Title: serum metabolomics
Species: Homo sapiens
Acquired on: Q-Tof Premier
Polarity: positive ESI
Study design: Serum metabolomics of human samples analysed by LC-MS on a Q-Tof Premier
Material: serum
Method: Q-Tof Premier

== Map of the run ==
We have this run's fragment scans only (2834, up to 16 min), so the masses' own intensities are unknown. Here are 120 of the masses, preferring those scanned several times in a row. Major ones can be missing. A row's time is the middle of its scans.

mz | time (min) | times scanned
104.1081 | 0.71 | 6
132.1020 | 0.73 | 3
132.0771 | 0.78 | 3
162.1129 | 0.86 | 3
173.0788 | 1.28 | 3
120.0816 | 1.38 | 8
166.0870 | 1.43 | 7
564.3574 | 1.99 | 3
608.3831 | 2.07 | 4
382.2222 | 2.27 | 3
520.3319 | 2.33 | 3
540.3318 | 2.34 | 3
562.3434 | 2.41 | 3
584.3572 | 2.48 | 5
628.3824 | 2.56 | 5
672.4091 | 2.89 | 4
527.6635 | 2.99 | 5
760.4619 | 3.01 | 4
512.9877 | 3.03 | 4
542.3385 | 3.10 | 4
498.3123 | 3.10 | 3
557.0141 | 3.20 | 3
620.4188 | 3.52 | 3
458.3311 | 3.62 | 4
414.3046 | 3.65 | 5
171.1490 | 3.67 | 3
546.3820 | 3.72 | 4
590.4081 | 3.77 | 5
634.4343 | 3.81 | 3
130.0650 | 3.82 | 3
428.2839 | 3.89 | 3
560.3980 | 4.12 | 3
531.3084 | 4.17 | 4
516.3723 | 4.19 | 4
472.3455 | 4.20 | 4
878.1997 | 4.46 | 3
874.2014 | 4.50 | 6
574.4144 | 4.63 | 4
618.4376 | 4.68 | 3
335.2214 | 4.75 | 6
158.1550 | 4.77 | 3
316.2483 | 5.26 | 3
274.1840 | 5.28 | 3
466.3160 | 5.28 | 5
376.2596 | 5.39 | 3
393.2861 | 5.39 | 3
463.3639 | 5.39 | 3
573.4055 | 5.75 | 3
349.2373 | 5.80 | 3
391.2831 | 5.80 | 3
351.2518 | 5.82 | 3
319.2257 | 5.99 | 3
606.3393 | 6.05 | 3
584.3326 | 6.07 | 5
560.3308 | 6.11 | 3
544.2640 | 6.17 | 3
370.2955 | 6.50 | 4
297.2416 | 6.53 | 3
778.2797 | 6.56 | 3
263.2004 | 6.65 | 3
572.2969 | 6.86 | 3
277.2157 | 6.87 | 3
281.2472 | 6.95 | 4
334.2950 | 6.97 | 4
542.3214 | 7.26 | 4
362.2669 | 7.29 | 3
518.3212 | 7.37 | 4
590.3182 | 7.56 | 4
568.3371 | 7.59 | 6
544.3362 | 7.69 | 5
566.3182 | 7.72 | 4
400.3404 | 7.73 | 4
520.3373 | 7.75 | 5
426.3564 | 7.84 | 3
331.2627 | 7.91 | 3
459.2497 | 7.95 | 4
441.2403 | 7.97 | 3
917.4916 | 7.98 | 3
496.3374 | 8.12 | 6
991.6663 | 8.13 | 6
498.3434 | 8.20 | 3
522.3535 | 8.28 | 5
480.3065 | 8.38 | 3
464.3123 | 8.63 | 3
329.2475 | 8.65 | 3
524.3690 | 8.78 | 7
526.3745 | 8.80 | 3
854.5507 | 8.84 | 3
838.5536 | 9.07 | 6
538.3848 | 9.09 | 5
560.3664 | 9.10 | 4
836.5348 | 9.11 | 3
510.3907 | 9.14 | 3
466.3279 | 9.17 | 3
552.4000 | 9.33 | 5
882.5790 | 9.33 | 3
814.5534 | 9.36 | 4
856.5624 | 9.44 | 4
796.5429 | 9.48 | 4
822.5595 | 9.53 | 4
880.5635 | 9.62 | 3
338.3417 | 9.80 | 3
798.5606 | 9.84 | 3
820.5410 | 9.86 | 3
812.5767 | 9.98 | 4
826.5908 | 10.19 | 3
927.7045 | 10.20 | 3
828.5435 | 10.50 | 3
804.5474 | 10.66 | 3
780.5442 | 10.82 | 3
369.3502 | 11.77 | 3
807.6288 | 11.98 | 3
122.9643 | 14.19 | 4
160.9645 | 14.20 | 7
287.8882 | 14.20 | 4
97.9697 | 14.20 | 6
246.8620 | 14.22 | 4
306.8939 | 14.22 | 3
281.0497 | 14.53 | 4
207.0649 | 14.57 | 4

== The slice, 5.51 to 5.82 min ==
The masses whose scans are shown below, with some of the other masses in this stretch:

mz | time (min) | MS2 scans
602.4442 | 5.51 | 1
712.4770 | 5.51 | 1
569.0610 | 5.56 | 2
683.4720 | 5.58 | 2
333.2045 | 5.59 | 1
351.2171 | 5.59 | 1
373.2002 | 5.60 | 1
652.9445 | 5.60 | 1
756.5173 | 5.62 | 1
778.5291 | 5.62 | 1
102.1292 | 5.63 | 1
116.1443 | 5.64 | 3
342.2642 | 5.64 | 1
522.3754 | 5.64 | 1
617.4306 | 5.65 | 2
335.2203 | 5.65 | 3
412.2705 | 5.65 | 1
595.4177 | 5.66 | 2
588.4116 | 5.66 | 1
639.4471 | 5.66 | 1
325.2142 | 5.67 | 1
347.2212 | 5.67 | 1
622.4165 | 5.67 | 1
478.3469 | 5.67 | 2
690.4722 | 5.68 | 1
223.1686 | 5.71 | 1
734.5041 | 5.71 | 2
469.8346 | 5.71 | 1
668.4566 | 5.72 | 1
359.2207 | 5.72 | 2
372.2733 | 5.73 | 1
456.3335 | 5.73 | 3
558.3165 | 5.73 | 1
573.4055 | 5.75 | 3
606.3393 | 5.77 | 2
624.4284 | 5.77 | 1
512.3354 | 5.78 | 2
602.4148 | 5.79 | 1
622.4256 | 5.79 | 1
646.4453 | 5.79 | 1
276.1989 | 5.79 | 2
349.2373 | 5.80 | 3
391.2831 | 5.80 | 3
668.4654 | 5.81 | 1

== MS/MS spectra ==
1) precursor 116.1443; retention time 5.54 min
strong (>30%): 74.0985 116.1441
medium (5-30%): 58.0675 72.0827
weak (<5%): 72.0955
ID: Ion formula probably C7H18N+. Much of the strong signal is not assigned to this ion.

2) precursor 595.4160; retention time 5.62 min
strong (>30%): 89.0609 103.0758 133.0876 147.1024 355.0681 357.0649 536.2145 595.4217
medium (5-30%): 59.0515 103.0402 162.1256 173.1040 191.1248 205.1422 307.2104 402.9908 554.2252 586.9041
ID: Small ions: 89.0609 C4H9O2+.

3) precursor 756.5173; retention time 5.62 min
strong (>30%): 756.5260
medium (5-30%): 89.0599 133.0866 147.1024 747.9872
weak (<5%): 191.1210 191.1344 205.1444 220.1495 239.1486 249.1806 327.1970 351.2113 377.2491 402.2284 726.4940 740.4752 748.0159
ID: Small ions: 89.0599 C4H9O2+.

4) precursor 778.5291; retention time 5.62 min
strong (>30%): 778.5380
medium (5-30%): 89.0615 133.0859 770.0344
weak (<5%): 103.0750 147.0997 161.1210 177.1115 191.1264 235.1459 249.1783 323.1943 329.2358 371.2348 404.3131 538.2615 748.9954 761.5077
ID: Ion formula probably C40H76NO13+. The call may need more than this one scan.
Peak assignments:
- 89.0615 C4H9O2+
- 103.0750 C5H11O2+
- 133.0859 C6H13O3+
- 177.1115 C8H17O4+
- 329.2358 C18H33O5+
- 761.5077 C40H73O13+ (loss of NH3)
- 778.5380 C40H76NO13+ (precursor)

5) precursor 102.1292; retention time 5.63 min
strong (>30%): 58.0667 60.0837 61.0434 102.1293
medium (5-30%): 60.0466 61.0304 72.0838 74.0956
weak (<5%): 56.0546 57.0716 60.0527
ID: Mass differences fit C3H6 to 60.0837. Small ions: 58.0667 C3H8N+.

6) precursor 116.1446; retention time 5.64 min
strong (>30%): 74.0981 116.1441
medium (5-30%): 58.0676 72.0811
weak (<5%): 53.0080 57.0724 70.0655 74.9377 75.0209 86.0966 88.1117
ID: Mass differences fit C3H6 to 74.0981. Small ions: 74.0981 C4H12N+, 72.0811 C4H10N+.

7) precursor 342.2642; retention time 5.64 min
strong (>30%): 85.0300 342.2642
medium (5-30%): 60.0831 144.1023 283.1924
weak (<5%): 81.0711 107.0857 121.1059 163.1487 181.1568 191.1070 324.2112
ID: Lipid: CAR 12:1 (C19H35NO4, [M+H]+).
Peak assignments:
- 85.0300 C4H5O2+
- 144.1023 C7H14NO2+
- 163.1487 C12H19+
- 283.1924 C16H27O4+ (loss of C3H9N)
- 342.2642 C19H36NO4+ (precursor)

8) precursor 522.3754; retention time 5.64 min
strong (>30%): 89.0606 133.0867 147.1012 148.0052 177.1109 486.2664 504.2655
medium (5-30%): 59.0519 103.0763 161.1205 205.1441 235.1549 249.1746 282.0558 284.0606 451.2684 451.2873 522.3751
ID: Small ions: 89.0606 C4H9O2+.

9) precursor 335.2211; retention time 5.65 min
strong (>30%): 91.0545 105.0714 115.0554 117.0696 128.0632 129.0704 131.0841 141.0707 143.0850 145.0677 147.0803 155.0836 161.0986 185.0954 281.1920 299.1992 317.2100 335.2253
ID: Ion formula C20H31O4+; adduct and structure open.
Peak assignments:
- 91.0545 C7H7+
- 105.0714 C8H9+
- 115.0554 C9H7+
- 117.0696 C9H9+
- 129.0704 C10H9+
- 141.0707 C11H9+
- 143.0850 C11H11+
- 147.0803 C10H11O+
- 281.1920 C20H25O+ (loss of 3 H2O)
- 317.2100 C20H29O3+ (loss of H2O)
- 335.2253 C20H31O4+ (precursor)
Possible structures (probability):
- Prostaglandin J2, CCCCCC(O)C=CC1C(=O)C=CC1CC=CCCCC(=O)O as [M+H]+: 0.44
- Prostaglandin E2, CCCCCC(O)C=CC1C(O)CC(=O)C1CC=CCCCC(=O)O as [M+H-H2O]+: 0.09
- O=C(O)CCCC=CCC1C(=O)C=CC1C=CCCCCCCO as [M+H]+: 0.06
- CCCCCC(O)C#CC1C(O)CCC2C(=CCCC(=O)O)CC21 as [M+H]+: 0.03
- not listed: 0.38

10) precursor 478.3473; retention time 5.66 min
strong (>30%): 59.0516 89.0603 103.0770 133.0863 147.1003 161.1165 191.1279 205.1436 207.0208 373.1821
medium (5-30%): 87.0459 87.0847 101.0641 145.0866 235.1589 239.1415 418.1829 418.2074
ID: Small ions: 103.0770 C5H11O2+, 89.0603 C4H9O2+.

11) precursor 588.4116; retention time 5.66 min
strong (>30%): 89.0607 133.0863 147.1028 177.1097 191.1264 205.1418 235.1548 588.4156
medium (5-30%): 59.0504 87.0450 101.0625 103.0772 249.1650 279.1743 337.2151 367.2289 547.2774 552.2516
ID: Small ions: 103.0772 C5H11O2+, 89.0607 C4H9O2+, 87.0450 C4H7O2+, 59.0504 C3H7O+.

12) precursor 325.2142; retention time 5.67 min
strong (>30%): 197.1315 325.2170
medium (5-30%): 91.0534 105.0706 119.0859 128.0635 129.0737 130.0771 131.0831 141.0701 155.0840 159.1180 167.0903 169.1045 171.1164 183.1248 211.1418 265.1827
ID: Ion formula C22H29O2+; adduct and structure open.

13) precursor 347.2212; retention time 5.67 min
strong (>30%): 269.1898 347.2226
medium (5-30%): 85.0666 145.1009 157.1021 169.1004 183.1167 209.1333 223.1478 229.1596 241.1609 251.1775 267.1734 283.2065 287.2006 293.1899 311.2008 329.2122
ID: Ion formula C21H31O4+; adduct and structure open.
Peak assignments:
- 145.1009 C11H13+
- 157.1021 C12H13+
- 183.1167 C14H15+
- 229.1596 C16H21O+
- 241.1609 C17H21O+
- 267.1734 C19H23O+
- 269.1898 C19H25O+ (loss of C2H6O3)
- 283.2065 C20H27O+ (loss of CH2O2 + H2O)
- 287.2006 C19H27O2+ (loss of C2H4O2)
- 293.1899 C21H25O+ (loss of 3 H2O)
- 311.2008 C21H27O2+ (loss of 2 H2O)
- 329.2122 C21H29O3+ (loss of H2O)
- 347.2226 C21H31O4+ (precursor)
Possible structures for C21H30O4 [M+H]+ (probability):
- CC(=O)C1CCC2C3=CC(=O)C4CC(O)C(O)CC4(C)C3CCC12C: 0.13
- CC(=O)C1CCC2C3C(=O)C=C4CC(O)CCC4(C)C3C(O)CC12C: 0.05
- not listed: 0.82

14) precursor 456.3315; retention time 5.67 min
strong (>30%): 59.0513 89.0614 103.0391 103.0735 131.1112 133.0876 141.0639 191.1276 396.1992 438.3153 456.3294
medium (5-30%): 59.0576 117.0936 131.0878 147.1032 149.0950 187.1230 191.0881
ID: Small ions: 103.0391 C4H7O3+, 89.0614 C4H9O2+.

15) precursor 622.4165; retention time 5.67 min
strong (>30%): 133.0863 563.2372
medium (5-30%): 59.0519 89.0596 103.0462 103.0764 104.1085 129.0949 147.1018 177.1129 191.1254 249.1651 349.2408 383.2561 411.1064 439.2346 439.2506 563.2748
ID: Small ions: 104.1085 C5H14NO+, 89.0596 C4H9O2+.

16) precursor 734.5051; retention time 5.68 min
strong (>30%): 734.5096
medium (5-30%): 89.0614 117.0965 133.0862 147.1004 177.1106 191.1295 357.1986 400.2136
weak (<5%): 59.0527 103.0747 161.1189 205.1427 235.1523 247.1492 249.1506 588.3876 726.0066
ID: Small ions: 89.0614 C4H9O2+.

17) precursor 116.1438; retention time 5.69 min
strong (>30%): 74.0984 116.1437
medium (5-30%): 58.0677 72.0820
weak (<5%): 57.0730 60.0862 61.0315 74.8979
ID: Ion formula probably C7H18N+. Much of the strong signal is not assigned to this ion.

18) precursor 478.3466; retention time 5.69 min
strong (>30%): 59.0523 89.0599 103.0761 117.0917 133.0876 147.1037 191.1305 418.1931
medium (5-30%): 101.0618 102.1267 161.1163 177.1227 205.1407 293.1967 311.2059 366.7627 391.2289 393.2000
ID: Small ions: 89.0599 C4H9O2+.

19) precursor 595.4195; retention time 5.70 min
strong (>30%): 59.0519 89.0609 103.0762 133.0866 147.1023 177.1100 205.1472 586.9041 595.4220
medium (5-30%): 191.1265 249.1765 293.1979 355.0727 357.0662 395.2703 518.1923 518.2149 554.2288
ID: Small ions: 89.0609 C4H9O2+.

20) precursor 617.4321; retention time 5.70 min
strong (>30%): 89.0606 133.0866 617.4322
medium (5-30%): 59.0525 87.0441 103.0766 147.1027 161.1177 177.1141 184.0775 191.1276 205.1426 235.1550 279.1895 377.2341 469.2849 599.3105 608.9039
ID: Small ions: 89.0606 C4H9O2+, 87.0441 C4H7O2+.

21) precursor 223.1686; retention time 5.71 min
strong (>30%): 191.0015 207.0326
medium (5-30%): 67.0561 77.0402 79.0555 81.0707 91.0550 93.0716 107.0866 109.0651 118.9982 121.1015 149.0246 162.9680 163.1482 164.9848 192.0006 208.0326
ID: C14H23O2+; most likely C14H22O2 as [M+H]+. No structure assigned. Much of the strong signal is not assigned to this ion.

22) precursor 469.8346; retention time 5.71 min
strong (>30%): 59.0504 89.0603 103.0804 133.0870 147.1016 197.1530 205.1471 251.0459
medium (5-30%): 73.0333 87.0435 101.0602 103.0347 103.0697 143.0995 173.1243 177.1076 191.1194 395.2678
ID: Small ions: 89.0603 C4H9O2+, 87.0435 C4H7O2+, 59.0504 C3H7O+.

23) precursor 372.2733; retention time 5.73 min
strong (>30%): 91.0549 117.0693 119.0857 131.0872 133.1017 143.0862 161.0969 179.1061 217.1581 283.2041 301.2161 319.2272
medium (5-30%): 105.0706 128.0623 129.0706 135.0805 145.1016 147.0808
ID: C20H38NO5+; most likely C20H34O5 as [M+NH4]+. No structure assigned.
Peak assignments:
- 91.0549 C7H7+
- 105.0706 C8H9+
- 117.0693 C9H9+
- 119.0857 C9H11+
- 129.0706 C10H9+
- 131.0872 C10H11+
- 133.1017 C10H13+
- 135.0805 C9H11O+
- 143.0862 C11H11+
- 145.1016 C11H13+
- 147.0808 C10H11O+
- 161.0969 C11H13O+
- 179.1061 C11H15O2+
- 301.2161 C20H29O2+
- 319.2272 C20H31O3+ (loss of 2 H2O + NH3)

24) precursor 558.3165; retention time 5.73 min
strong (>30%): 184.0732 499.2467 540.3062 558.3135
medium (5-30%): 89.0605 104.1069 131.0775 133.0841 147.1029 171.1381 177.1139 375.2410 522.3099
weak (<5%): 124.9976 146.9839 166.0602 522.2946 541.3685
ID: Mass differences fit C3H9N to 499.2467. Small ions: 104.1069 C5H14NO+, 89.0605 C4H9O2+. Formula candidates: C30H44N3O7+, score 0.39.

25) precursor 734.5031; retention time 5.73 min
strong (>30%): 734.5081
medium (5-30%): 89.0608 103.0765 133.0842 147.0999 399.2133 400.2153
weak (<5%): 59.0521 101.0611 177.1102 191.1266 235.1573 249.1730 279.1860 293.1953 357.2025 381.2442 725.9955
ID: Small ions: 101.0611 C5H9O2+, 89.0608 C4H9O2+.

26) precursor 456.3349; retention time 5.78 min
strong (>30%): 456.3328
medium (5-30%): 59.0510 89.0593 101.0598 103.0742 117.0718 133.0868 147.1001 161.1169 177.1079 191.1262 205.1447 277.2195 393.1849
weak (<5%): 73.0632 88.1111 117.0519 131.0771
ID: Small ions: 89.0593 C4H9O2+, 88.1111 C5H14N+.

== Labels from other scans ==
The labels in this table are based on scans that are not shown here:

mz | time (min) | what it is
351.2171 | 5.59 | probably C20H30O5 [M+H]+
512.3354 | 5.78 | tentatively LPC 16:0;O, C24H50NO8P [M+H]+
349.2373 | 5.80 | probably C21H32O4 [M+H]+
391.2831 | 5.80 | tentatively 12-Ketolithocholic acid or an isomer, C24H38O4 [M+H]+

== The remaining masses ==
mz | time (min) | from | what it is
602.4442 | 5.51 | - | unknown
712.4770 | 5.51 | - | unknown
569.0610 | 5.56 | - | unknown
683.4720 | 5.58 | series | likely an ethoxylated polymer, in a series 44.026 Da apart in neutral mass
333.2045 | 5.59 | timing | probably [M+H-H2O]+ of the molecule that gives 351.2171 (C20H30O5)
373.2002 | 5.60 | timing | probably [M+Na]+ of the molecule that gives 351.2171 (C20H30O5)
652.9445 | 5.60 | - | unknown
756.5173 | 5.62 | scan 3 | unknown
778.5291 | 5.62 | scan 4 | tentatively C40H76NO13+
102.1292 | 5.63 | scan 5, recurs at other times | unknown (perhaps background, or a peak's tail)
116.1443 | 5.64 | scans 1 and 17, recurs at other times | tentatively C7H18N+ (the spectrum may be mixed) (perhaps background, or a peak's tail)
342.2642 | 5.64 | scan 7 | CAR 12:1, C19H35NO4 [M+H]+
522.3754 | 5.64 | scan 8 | unknown
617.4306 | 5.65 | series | likely an ethoxylated polymer, in a series 44.026 Da apart in neutral mass
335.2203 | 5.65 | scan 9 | C20H31O4+
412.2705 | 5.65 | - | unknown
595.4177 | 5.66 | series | likely an ethoxylated polymer, in a series 44.026 Da apart in neutral mass
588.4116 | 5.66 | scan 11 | unknown
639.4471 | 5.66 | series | likely an ethoxylated polymer, in a series 44.026 Da apart in neutral mass
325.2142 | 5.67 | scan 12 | probably C22H29O2+
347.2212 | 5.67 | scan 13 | C21H31O4+
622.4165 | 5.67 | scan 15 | unknown
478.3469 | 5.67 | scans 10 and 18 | unknown
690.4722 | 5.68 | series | likely an ethoxylated polymer, in a series 44.026 Da apart in neutral mass
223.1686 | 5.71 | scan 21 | probably C14H22O2 [M+H]+ (the spectrum may be mixed)
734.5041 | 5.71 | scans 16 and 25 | unknown
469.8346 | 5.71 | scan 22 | unknown
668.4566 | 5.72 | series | likely an ethoxylated polymer, in a series 44.026 Da apart in neutral mass
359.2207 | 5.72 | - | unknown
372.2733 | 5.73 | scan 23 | probably C20H34O5 [M+NH4]+
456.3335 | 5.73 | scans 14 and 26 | unknown
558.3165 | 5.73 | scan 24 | unknown
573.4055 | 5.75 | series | likely an ethoxylated polymer, in a series 44.026 Da apart in neutral mass
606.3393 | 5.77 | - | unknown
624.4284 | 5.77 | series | likely an ethoxylated polymer, in a series 44.026 Da apart in neutral mass
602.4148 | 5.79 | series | likely an ethoxylated polymer, in a series 44.026 Da apart in neutral mass
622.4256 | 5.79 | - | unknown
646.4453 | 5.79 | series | likely an ethoxylated polymer, in a series 44.026 Da apart in neutral mass
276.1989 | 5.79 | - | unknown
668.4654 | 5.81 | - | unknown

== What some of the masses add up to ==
- At 5.59 min, 3 masses probably come from one molecule, C20H30O5: 351.2171 [M+H]+, 373.2002 [M+Na]+ and 333.2045 [M+H-H2O]+.